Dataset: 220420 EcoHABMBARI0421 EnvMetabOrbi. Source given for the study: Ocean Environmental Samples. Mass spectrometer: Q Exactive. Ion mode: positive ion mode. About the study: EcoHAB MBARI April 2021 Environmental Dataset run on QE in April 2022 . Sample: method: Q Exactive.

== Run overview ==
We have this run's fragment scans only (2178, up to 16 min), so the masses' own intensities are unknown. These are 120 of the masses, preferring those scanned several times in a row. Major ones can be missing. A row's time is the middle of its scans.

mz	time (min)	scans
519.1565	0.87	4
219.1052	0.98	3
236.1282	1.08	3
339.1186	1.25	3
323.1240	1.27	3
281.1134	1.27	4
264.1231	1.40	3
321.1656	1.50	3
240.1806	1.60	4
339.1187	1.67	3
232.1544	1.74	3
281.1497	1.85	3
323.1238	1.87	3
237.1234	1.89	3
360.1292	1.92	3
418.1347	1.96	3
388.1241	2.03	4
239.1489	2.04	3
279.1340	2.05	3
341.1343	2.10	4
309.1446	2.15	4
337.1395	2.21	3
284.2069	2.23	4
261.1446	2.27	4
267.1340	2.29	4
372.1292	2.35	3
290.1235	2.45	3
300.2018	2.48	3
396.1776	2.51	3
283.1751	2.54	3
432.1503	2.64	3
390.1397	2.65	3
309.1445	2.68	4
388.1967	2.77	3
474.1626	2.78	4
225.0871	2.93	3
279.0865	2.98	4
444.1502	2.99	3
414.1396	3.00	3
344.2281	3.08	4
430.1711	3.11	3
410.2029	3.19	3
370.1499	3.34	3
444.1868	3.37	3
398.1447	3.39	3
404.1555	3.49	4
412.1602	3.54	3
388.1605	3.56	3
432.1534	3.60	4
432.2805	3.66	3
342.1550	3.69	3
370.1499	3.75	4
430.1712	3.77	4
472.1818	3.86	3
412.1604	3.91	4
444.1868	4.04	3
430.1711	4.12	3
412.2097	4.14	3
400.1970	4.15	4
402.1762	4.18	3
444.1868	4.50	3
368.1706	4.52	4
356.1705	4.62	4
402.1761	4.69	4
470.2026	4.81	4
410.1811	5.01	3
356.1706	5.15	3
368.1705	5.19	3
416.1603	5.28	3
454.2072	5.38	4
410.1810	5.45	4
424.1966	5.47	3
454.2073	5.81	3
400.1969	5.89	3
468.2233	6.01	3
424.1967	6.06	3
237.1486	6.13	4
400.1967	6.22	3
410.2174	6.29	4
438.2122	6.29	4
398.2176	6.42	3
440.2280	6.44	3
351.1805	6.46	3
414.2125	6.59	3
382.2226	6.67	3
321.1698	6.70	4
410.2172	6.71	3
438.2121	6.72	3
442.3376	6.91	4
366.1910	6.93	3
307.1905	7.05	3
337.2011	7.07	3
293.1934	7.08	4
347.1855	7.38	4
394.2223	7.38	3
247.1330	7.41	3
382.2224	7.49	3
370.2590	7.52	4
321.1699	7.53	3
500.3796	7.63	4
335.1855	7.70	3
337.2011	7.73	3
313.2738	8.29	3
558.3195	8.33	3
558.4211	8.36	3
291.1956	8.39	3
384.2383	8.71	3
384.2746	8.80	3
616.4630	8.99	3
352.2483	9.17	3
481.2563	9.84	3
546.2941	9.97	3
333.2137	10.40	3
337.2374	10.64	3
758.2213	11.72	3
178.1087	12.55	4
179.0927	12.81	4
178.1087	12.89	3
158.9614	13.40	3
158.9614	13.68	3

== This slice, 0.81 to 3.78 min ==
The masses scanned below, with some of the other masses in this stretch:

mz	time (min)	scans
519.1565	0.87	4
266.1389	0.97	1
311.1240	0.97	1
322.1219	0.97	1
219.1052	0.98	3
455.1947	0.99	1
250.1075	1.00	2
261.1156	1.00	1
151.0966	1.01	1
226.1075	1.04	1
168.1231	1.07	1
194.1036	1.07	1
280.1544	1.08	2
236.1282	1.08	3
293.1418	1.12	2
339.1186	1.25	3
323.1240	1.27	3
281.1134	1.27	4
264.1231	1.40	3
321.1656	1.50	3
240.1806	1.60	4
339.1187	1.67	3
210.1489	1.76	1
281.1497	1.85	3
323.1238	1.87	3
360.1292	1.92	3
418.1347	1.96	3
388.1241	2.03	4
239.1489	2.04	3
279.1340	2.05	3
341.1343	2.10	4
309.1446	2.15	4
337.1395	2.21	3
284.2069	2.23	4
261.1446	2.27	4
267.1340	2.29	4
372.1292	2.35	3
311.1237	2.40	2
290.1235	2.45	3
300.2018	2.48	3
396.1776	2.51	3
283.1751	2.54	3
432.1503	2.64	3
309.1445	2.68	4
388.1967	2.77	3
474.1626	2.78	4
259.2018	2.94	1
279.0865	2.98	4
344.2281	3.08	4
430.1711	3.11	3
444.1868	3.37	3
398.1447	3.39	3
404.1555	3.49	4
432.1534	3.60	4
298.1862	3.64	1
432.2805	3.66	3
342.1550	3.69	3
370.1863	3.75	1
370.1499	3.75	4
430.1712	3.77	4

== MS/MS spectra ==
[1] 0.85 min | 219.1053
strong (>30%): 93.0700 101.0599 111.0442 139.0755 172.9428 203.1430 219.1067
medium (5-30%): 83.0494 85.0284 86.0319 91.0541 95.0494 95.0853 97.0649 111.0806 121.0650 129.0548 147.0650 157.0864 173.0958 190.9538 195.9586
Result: Tentative composition C10H19O3S+. This spectrum alone may not be enough to confirm it. (p = 0.64).
Fragment ions: m/z 219.1067 C10H19O3S+ (precursor); m/z 157.0864 C8H13O3+ loss of C2H6S; m/z 139.0755 C8H11O2+; m/z 129.0548 C6H9O3+ loss of C4H10S; m/z 121.0650 C8H9O+; m/z 111.0806 C7H11O+ loss of C3H8O2S; m/z 111.0442 C6H7O2+; m/z 101.0599 C5H9O2+ loss of C5H10OS; m/z 97.0649 C6H9O+ loss of C4H10O2S; m/z 95.0853 C7H11+ loss of C3H8O3S; m/z 95.0494 C6H7O+; m/z 93.0700 C7H9+; m/z 91.0541 C7H7+; m/z 85.0284 C4H5O2+ loss of C6H14OS; m/z 83.0494 C5H7O+ loss of C5H12O2S

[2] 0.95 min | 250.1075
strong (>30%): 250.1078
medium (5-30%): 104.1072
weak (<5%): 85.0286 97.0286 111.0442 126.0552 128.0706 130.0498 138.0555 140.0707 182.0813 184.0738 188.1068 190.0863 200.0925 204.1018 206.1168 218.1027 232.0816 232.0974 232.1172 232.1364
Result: Tentative composition C13H16NO4+. (p = 0.88).
Chance of each structure for C13H15NO4 [M+H]+: O=C1C=C2C=CC3CC2(O1)C1CC(O)CCN1O3, p=0.14; other, p=0.86
Fragment ions: m/z 250.1078 C13H16NO4+ (precursor); m/z 232.0974 C13H14NO3+ loss of H2O; m/z 206.1168 C12H16NO2+ loss of CO2; m/z 204.1018 C12H14NO2+ loss of CH2O2; m/z 200.0925 C9H14NO4+ loss of C4H2; m/z 190.0863 C11H12NO2+ loss of C2H4O2; m/z 188.1068 C12H14NO+ loss of CH2O3; m/z 182.0813 C9H12NO3+ loss of C4H4O; m/z 140.0707 C7H10NO2+ loss of C6H6O2; m/z 138.0555 C7H8NO2+ loss of C6H8O2; m/z 130.0498 C5H8NO3+ loss of C8H8O; m/z 128.0706 C6H10NO2+ loss of C7H6O2; m/z 126.0552 C6H8NO2+ loss of C7H8O2; m/z 111.0442 C6H7O2+ loss of C7H9NO2; m/z 97.0286 C5H5O2+ loss of C8H11NO2; m/z 85.0286 C4H5O2+ loss of C9H11NO2

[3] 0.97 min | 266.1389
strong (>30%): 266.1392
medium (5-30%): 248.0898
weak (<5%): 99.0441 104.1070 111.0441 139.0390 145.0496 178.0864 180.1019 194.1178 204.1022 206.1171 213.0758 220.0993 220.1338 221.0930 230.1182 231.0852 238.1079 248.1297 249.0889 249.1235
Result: Tentative composition C14H20NO4+. (p = 0.90).
Fragment ions: m/z 266.1392 C14H20NO4+ (precursor); m/z 238.1079 C12H16NO4+ loss of C2H4; m/z 230.1182 C14H16NO2+ loss of 2 H2O; m/z 220.1338 C13H18NO2+ loss of CH2O2; m/z 206.1171 C12H16NO2+ loss of C2H4O2; m/z 204.1022 C12H14NO2+ loss of C2H6O2; m/z 194.1178 C11H16NO2+ loss of C3H4O2; m/z 180.1019 C10H14NO2+ loss of C4H6O2; m/z 178.0864 C10H12NO2+ loss of C4H8O2; m/z 145.0496 C6H9O4+ loss of C8H11N; m/z 139.0390 C7H7O3+ loss of C7H13NO; m/z 111.0441 C6H7O2+ loss of C8H13NO2; m/z 104.1070 C5H14NO+ loss of C9H6O3; m/z 99.0441 C5H7O2+ loss of C9H13NO2

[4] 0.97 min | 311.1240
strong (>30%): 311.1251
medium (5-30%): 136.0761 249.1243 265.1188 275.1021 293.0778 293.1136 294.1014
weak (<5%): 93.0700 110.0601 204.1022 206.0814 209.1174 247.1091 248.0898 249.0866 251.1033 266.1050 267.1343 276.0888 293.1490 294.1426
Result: [M+H]+ of C14H18N2O6; a weak lead is NC(=O)CCC(NC(Cc1ccc(O)cc1)C(=O)O)C(=O)O or something close to it. (p = 0.52).
Chance of each structure for C14H18N2O6 [M+H]+: NC(=O)CCC(NC(Cc1ccc(O)cc1)C(=O)O)C(=O)O, p=0.16; other, p=0.84
Fragment ions: m/z 311.1251 C14H19N2O6+ (precursor); m/z 293.1136 C14H17N2O5+ loss of H2O; m/z 275.1021 C14H15N2O4+ loss of 2 H2O; m/z 267.1343 C13H19N2O4+ loss of CO2; m/z 265.1188 C13H17N2O4+ loss of CH2O2; m/z 251.1033 C12H15N2O4+ loss of C2H4O2; m/z 249.1243 C13H17N2O3+ loss of CH2O3; m/z 249.0866 C12H13N2O4+ loss of C2H6O2; m/z 209.1174 C12H17O3+ loss of C2H2N2O3; m/z 206.0814 C11H12NO3+ loss of C3H7NO3; m/z 204.1022 C12H14NO2+ loss of C2H5NO4; m/z 136.0761 C8H10NO+ loss of C6H9NO5; m/z 110.0601 C6H8NO+; m/z 93.0700 C7H9+

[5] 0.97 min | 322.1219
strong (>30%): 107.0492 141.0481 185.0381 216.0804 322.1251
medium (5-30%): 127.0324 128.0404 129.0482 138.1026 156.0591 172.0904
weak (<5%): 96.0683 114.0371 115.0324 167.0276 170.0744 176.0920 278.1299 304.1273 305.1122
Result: Formula candidates: C15H20N3O3S+, score 0.83. If right, neutral C15H19N3O3S, [M+H]+. Assuming C15H20N3O3S+: fragments: 216.0804 C8H14N3O2S+, 185.0381 C7H9N2O2S+, 172.0904 C7H14N3S+, 170.0744 C7H12N3S+, 156.0591 C6H10N3S+, 141.0481 C6H9N2S+, 138.1026 C7H12N3+, 129.0482 C5H9N2S+, 127.0324 C5H7N2S+, 107.0492 C7H7O+. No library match.

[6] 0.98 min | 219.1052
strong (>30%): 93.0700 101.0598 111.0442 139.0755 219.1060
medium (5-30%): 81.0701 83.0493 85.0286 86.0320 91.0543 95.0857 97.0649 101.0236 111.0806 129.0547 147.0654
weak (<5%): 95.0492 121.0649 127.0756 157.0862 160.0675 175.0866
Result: Tentative composition C10H19O3S+. This spectrum alone may not be enough to confirm it. (p = 0.73).
Fragment ions: m/z 219.1060 C10H19O3S+ (precursor); m/z 157.0862 C8H13O3+ loss of C2H6S; m/z 139.0755 C8H11O2+; m/z 129.0547 C6H9O3+ loss of C4H10S; m/z 121.0649 C8H9O+; m/z 111.0806 C7H11O+ loss of C3H8O2S; m/z 111.0442 C6H7O2+; m/z 101.0598 C5H9O2+ loss of C5H10OS; m/z 101.0236 C4H5O3+ loss of C6H14S; m/z 97.0649 C6H9O+ loss of C4H10O2S; m/z 95.0857 C7H11+ loss of C3H8O3S; m/z 93.0700 C7H9+; m/z 91.0543 C7H7+; m/z 85.0286 C4H5O2+ loss of C6H14OS; m/z 83.0493 C5H7O+ loss of C5H12O2S; m/z 81.0701 C6H9+ loss of C4H10O3S

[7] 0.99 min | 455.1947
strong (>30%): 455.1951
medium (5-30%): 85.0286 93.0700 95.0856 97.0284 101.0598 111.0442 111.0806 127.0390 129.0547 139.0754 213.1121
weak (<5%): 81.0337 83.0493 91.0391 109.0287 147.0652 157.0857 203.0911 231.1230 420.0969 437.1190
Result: By mass alone: 157.0857 C8H13O3+, 147.0652 C6H11O4+, 139.0754 C8H11O2+, 129.0547 C6H9O3+, 127.0390 C6H7O3+, 111.0806 C7H11O+, 111.0442 C6H7O2+, 109.0287 C6H5O2+, 101.0598 C5H9O2+, 97.0284 C5H5O2+, 95.0856 C7H11+, 93.0700 C7H9+, 91.0391 C3H7O3+, 85.0286 C4H5O2+, 83.0493 C5H7O+, 81.0337 C5H5O+. Formula candidates: C19H35O10S+, score 0.18. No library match.

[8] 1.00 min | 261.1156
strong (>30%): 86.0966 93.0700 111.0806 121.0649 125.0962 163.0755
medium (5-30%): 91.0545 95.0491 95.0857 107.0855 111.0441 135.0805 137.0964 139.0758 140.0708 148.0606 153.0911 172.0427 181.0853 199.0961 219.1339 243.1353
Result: By mass alone: 153.0911 C9H13O2+, 148.0606 C5H10NO4+, 139.0758 C8H11O2+, 137.0964 C9H13O+, 125.0962 C8H13O+, 111.0806 C7H11O+, 111.0441 C6H7O2+, 107.0855 C8H11+, 95.0857 C7H11+, 95.0491 C6H7O+, 93.0700 C7H9+, 91.0545 C7H7+. No confident formula. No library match.

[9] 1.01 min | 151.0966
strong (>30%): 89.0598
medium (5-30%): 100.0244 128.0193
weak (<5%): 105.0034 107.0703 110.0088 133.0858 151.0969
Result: [M+H]+ of C6H14O4, probably Triethylene glycol, OCCOCCOCCO. (p = 0.80).
Chance of each structure for C6H14O4 [M+H]+: Triethylene glycol, OCCOCCOCCO, p=0.80; other, p=0.20
Fragment ions: m/z 151.0969 C6H15O4+ (precursor); m/z 89.0598 C4H9O2+ (*CCOCCO)

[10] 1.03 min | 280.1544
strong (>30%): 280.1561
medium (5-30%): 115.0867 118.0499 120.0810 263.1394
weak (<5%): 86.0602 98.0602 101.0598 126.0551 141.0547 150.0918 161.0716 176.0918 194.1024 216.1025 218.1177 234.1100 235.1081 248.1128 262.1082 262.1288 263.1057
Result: Tentative composition C15H22NO4+.

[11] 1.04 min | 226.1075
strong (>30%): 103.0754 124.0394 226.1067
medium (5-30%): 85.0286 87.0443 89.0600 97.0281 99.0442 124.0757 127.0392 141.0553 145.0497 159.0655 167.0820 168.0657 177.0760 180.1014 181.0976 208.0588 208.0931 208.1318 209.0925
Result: Neutral losses: CH2O2 to 180.1014. By mass alone: 168.0657 C8H10NO3+, 167.0820 C8H11N2O2+, 159.0655 C7H11O4+, 145.0497 C6H9O4+, 127.0392 C6H7O3+, 124.0757 C7H10NO+, 124.0394 C6H6NO2+, 103.0754 C5H11O2+, 99.0442 C5H7O2+, 97.0281 C5H5O2+, 89.0600 C4H9O2+, 87.0443 C4H7O2+, 85.0286 C4H5O2+. Possible markers: 89.0600 (polyethylene glycol unit). No confident formula. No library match.

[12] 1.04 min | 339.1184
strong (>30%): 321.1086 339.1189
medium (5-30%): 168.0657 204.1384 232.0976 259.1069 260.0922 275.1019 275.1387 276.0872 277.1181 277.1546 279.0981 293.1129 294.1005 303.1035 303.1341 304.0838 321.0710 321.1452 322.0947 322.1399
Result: Likely formula C15H18N2O7 ([M+H]+, ion C15H19N2O7+). (p = 0.84).
Fragment ions: m/z 339.1189 C15H19N2O7+ (precursor); m/z 321.1086 C15H17N2O6+ loss of H2O; m/z 293.1129 C14H17N2O5+ loss of CH2O2; m/z 279.0981 C13H15N2O5+ loss of C2H4O2; m/z 277.1181 C14H17N2O4+ loss of CH2O3; m/z 276.0872 C14H14NO5+ loss of CH5NO2; m/z 275.1019 C14H15N2O4+ loss of CH2O2 + H2O; m/z 260.0922 C14H14NO4+ loss of CH5NO3; m/z 259.1069 C14H15N2O3+ loss of CH4O4; m/z 232.0976 C13H14NO3+ loss of C2H5NO4; m/z 204.1384 C13H18NO+ loss of C2HNO6; m/z 168.0657 C8H10NO3+ loss of C7H9NO4

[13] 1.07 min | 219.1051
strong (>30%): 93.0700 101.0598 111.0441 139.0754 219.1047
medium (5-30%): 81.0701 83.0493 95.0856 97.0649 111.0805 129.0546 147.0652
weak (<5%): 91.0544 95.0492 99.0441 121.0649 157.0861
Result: Tentative composition C10H19O3S+. This spectrum alone may not be enough to confirm it. (p = 0.73).
Fragment ions: m/z 219.1047 C10H19O3S+ (precursor); m/z 139.0754 C8H11O2+; m/z 129.0546 C6H9O3+ loss of C4H10S; m/z 121.0649 C8H9O+; m/z 111.0805 C7H11O+ loss of C3H8O2S; m/z 111.0441 C6H7O2+; m/z 101.0598 C5H9O2+ loss of C5H10OS; m/z 97.0649 C6H9O+ loss of C4H10O2S; m/z 95.0856 C7H11+ loss of C3H8O3S; m/z 93.0700 C7H9+; m/z 91.0544 C7H7+; m/z 83.0493 C5H7O+ loss of C5H12O2S; m/z 81.0701 C6H9+ loss of C4H10O3S

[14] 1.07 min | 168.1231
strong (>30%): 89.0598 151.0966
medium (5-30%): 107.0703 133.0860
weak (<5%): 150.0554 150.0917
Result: Appears at about the same time as scan 9, and the two masses fit one molecule, C6H14O4, as [M+H]+ there and [M+NH4]+ here. [M+NH4]+ of C6H14O4, probably Triethylene glycol, OCCOCCOCCO. (p = 0.81).
Chance of each structure for C6H14O4 [M+NH4]+: Triethylene glycol, OCCOCCOCCO, p=0.81; other, p=0.19
Fragment ions: m/z 151.0966 C6H15O4+ loss of NH3; m/z 133.0860 C6H13O3+ loss of H2O + NH3; m/z 107.0703 C4H11O3+ (*OCCOCCO); m/z 89.0598 C4H9O2+ (*CCOCCO)

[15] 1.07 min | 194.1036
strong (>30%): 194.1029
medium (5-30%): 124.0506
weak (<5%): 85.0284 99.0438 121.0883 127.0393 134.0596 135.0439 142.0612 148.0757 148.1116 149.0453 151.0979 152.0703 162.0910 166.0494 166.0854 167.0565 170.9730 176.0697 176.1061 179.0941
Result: Likely formula C8H11N5O ([M+H]+, ion C8H12N5O+).

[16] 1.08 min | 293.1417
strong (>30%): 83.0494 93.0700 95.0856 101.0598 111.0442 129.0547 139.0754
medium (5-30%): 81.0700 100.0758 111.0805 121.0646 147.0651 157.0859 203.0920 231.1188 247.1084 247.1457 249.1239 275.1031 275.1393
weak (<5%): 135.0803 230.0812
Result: Formula candidates: C13H25O5S+, score 0.67. If right, neutral C13H24O5S, [M+H]+. Assuming C13H25O5S+: assigned ions: 203.0920 C9H15O5+, 157.0859 C8H13O3+, 147.0651 C6H11O4+, 139.0754 C8H11O2+, 135.0803 C9H11O+, 129.0547 C6H9O3+, 121.0646 C8H9O+, 111.0805 C7H11O+, 111.0442 C6H7O2+, 101.0598 C5H9O2+, 95.0856 C7H11+, 93.0700 C7H9+, 83.0494 C5H7O+, 81.0700 C6H9+. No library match.

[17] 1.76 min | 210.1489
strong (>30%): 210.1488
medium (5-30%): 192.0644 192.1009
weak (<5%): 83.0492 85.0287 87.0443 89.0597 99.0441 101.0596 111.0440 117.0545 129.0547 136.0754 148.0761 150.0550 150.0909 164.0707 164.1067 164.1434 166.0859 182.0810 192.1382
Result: Composition C12H20NO2+; not identified further.

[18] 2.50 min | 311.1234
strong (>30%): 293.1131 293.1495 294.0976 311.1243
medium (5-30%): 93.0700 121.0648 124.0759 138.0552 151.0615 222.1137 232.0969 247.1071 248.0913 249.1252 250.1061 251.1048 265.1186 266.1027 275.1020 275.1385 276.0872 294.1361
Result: Likely formula C14H18N2O6 ([M+H]+, ion C14H19N2O6+). (p = 0.85).
Fragment ions: m/z 311.1243 C14H19N2O6+ (precursor); m/z 294.0976 C14H16NO6+ loss of NH3; m/z 293.1131 C14H17N2O5+ loss of H2O; m/z 276.0872 C14H14NO5+ loss of H2O + NH3; m/z 275.1020 C14H15N2O4+ loss of 2 H2O; m/z 266.1027 C13H16NO5+ loss of CH3NO; m/z 265.1186 C13H17N2O4+ loss of CH2O2; m/z 248.0913 C13H14NO4+ loss of CH5NO2; m/z 247.1071 C13H15N2O3+ loss of CH2O2 + H2O; m/z 232.0969 C13H14NO3+ loss of CH5NO3; m/z 138.0552 C7H8NO2+ loss of C7H11NO4; m/z 124.0759 C7H10NO+ loss of C7H9NO5; m/z 121.0648 C8H9O+ loss of C6H10N2O5; m/z 93.0700 C7H9+

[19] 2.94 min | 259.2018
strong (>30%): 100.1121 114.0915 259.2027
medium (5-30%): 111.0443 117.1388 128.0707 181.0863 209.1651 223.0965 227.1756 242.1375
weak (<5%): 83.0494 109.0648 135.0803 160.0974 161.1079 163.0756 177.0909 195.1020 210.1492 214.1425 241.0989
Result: Tentative composition C13H27N2O3+. (p = 0.54).
Fragment ions: m/z 259.2027 C13H27N2O3+ (precursor); m/z 227.1756 C12H23N2O2+ loss of CH4O; m/z 210.1492 C12H20NO2+; m/z 209.1651 C12H21N2O+; m/z 161.1079 C10H13N2+; m/z 160.0974 C7H14NO3+ loss of C6H13N; m/z 135.0803 C9H11O+; m/z 128.0707 C6H10NO2+ loss of C7H17NO; m/z 117.1388 C6H17N2+ loss of C7H10O3; m/z 114.0915 C6H12NO+ loss of C7H15NO2; m/z 111.0443 C6H7O2+; m/z 109.0648 C7H9O+; m/z 100.1121 C6H14N+ loss of C7H13NO3; m/z 83.0494 C5H7O+ loss of C8H20N2O2

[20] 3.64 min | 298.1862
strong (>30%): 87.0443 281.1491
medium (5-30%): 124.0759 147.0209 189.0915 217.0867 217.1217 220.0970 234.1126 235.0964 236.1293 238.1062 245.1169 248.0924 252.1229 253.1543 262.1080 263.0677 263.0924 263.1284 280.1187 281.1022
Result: Tentative composition C12H28NO7+. This spectrum alone may not be enough to confirm it.

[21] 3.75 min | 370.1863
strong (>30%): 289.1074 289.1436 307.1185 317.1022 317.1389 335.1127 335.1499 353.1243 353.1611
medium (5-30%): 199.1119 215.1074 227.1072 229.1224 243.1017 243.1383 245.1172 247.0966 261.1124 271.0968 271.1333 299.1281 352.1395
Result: Likely formula C18H24O7 ([M+NH4]+, ion C18H28NO7+). (p = 0.97).
Fragment ions: m/z 335.1499 C18H23O6+ loss of H2O + NH3; m/z 317.1389 C18H21O5+ loss of 2 H2O + NH3; m/z 307.1185 C16H19O6+; m/z 299.1281 C18H19O4+; m/z 289.1436 C17H21O4+; m/z 289.1074 C16H17O5+; m/z 271.1333 C17H19O3+; m/z 271.0968 C16H15O4+; m/z 261.1124 C15H17O4+; m/z 245.1172 C15H17O3+; m/z 243.1383 C16H19O2+; m/z 243.1017 C15H15O3+; m/z 229.1224 C15H17O2+; m/z 227.1072 C15H15O2+; m/z 199.1119 C14H15O+

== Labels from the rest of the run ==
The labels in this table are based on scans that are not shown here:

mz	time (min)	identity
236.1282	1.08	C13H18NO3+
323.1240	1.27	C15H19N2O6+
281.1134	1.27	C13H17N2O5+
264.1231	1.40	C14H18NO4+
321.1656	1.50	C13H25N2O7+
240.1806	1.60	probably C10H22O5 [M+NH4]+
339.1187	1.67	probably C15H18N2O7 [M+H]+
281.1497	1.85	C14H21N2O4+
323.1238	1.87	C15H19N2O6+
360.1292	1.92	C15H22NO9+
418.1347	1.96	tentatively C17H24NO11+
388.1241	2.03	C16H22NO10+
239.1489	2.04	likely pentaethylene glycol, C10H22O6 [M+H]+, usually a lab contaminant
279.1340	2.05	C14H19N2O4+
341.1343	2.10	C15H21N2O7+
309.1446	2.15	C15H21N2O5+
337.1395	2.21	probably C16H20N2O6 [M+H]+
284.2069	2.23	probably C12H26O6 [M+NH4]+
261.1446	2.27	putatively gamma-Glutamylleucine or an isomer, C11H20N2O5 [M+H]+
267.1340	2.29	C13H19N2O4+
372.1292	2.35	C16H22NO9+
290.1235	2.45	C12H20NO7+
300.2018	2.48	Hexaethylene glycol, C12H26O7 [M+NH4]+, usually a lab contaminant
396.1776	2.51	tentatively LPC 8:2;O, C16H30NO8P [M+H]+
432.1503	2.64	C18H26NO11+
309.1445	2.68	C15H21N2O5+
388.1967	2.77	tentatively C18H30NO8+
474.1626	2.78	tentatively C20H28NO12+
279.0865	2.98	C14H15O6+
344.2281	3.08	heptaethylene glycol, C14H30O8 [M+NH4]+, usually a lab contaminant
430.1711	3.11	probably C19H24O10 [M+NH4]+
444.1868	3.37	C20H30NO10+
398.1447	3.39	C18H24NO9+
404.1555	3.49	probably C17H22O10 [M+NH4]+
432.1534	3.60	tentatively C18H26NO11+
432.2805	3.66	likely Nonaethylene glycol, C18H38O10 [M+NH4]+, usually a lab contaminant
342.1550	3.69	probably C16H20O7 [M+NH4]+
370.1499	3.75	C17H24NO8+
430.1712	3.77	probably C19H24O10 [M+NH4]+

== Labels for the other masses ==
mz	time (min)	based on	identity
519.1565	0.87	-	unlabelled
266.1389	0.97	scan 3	tentatively C14H20NO4+
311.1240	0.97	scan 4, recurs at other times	tentatively NC(=O)CCC(NC(Cc1ccc(O)cc1)C(=O)O)C(=O)O or an isomer, C14H18N2O6 [M+H]+ (perhaps background, or a peak's tail)
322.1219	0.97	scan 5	unlabelled
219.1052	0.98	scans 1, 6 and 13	tentatively C10H19O3S+
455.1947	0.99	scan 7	unlabelled
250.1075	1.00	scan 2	tentatively C13H16NO4+
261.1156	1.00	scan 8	unlabelled
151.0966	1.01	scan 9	likely Triethylene glycol, C6H14O4 [M+H]+, usually a lab contaminant
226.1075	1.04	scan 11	unlabelled
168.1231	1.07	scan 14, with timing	probably [M+NH4]+ of the molecule that gives 151.0966 (likely Triethylene glycol), usually a lab contaminant
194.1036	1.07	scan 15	probably C8H11N5O [M+H]+
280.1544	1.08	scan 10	tentatively C15H22NO4+
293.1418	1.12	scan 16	unlabelled
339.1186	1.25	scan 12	probably C15H18N2O7 [M+H]+
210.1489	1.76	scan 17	probably C12H20NO2+
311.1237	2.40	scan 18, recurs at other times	probably C14H18N2O6 [M+H]+ (perhaps background, or a peak's tail)
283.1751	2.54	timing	probably [M+H]+ of the molecule that gives 300.2018 (Hexaethylene glycol), usually a lab contaminant
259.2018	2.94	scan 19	tentatively C13H27N2O3+
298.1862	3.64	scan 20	tentatively C12H28NO7+
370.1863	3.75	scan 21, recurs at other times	probably C18H24O7 [M+NH4]+ (perhaps background, or a peak's tail)

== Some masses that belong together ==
- At 1.01 min, 2 masses probably come from one molecule, likely Triethylene glycol (C6H14O4), usually a lab contaminant: 151.0966 [M+H]+ and 168.1231 [M+NH4]+.
- At 2.48 min, 2 masses probably come from one molecule, Hexaethylene glycol (C12H26O7), usually a lab contaminant: 300.2018 [M+NH4]+ and 283.1751 [M+H]+.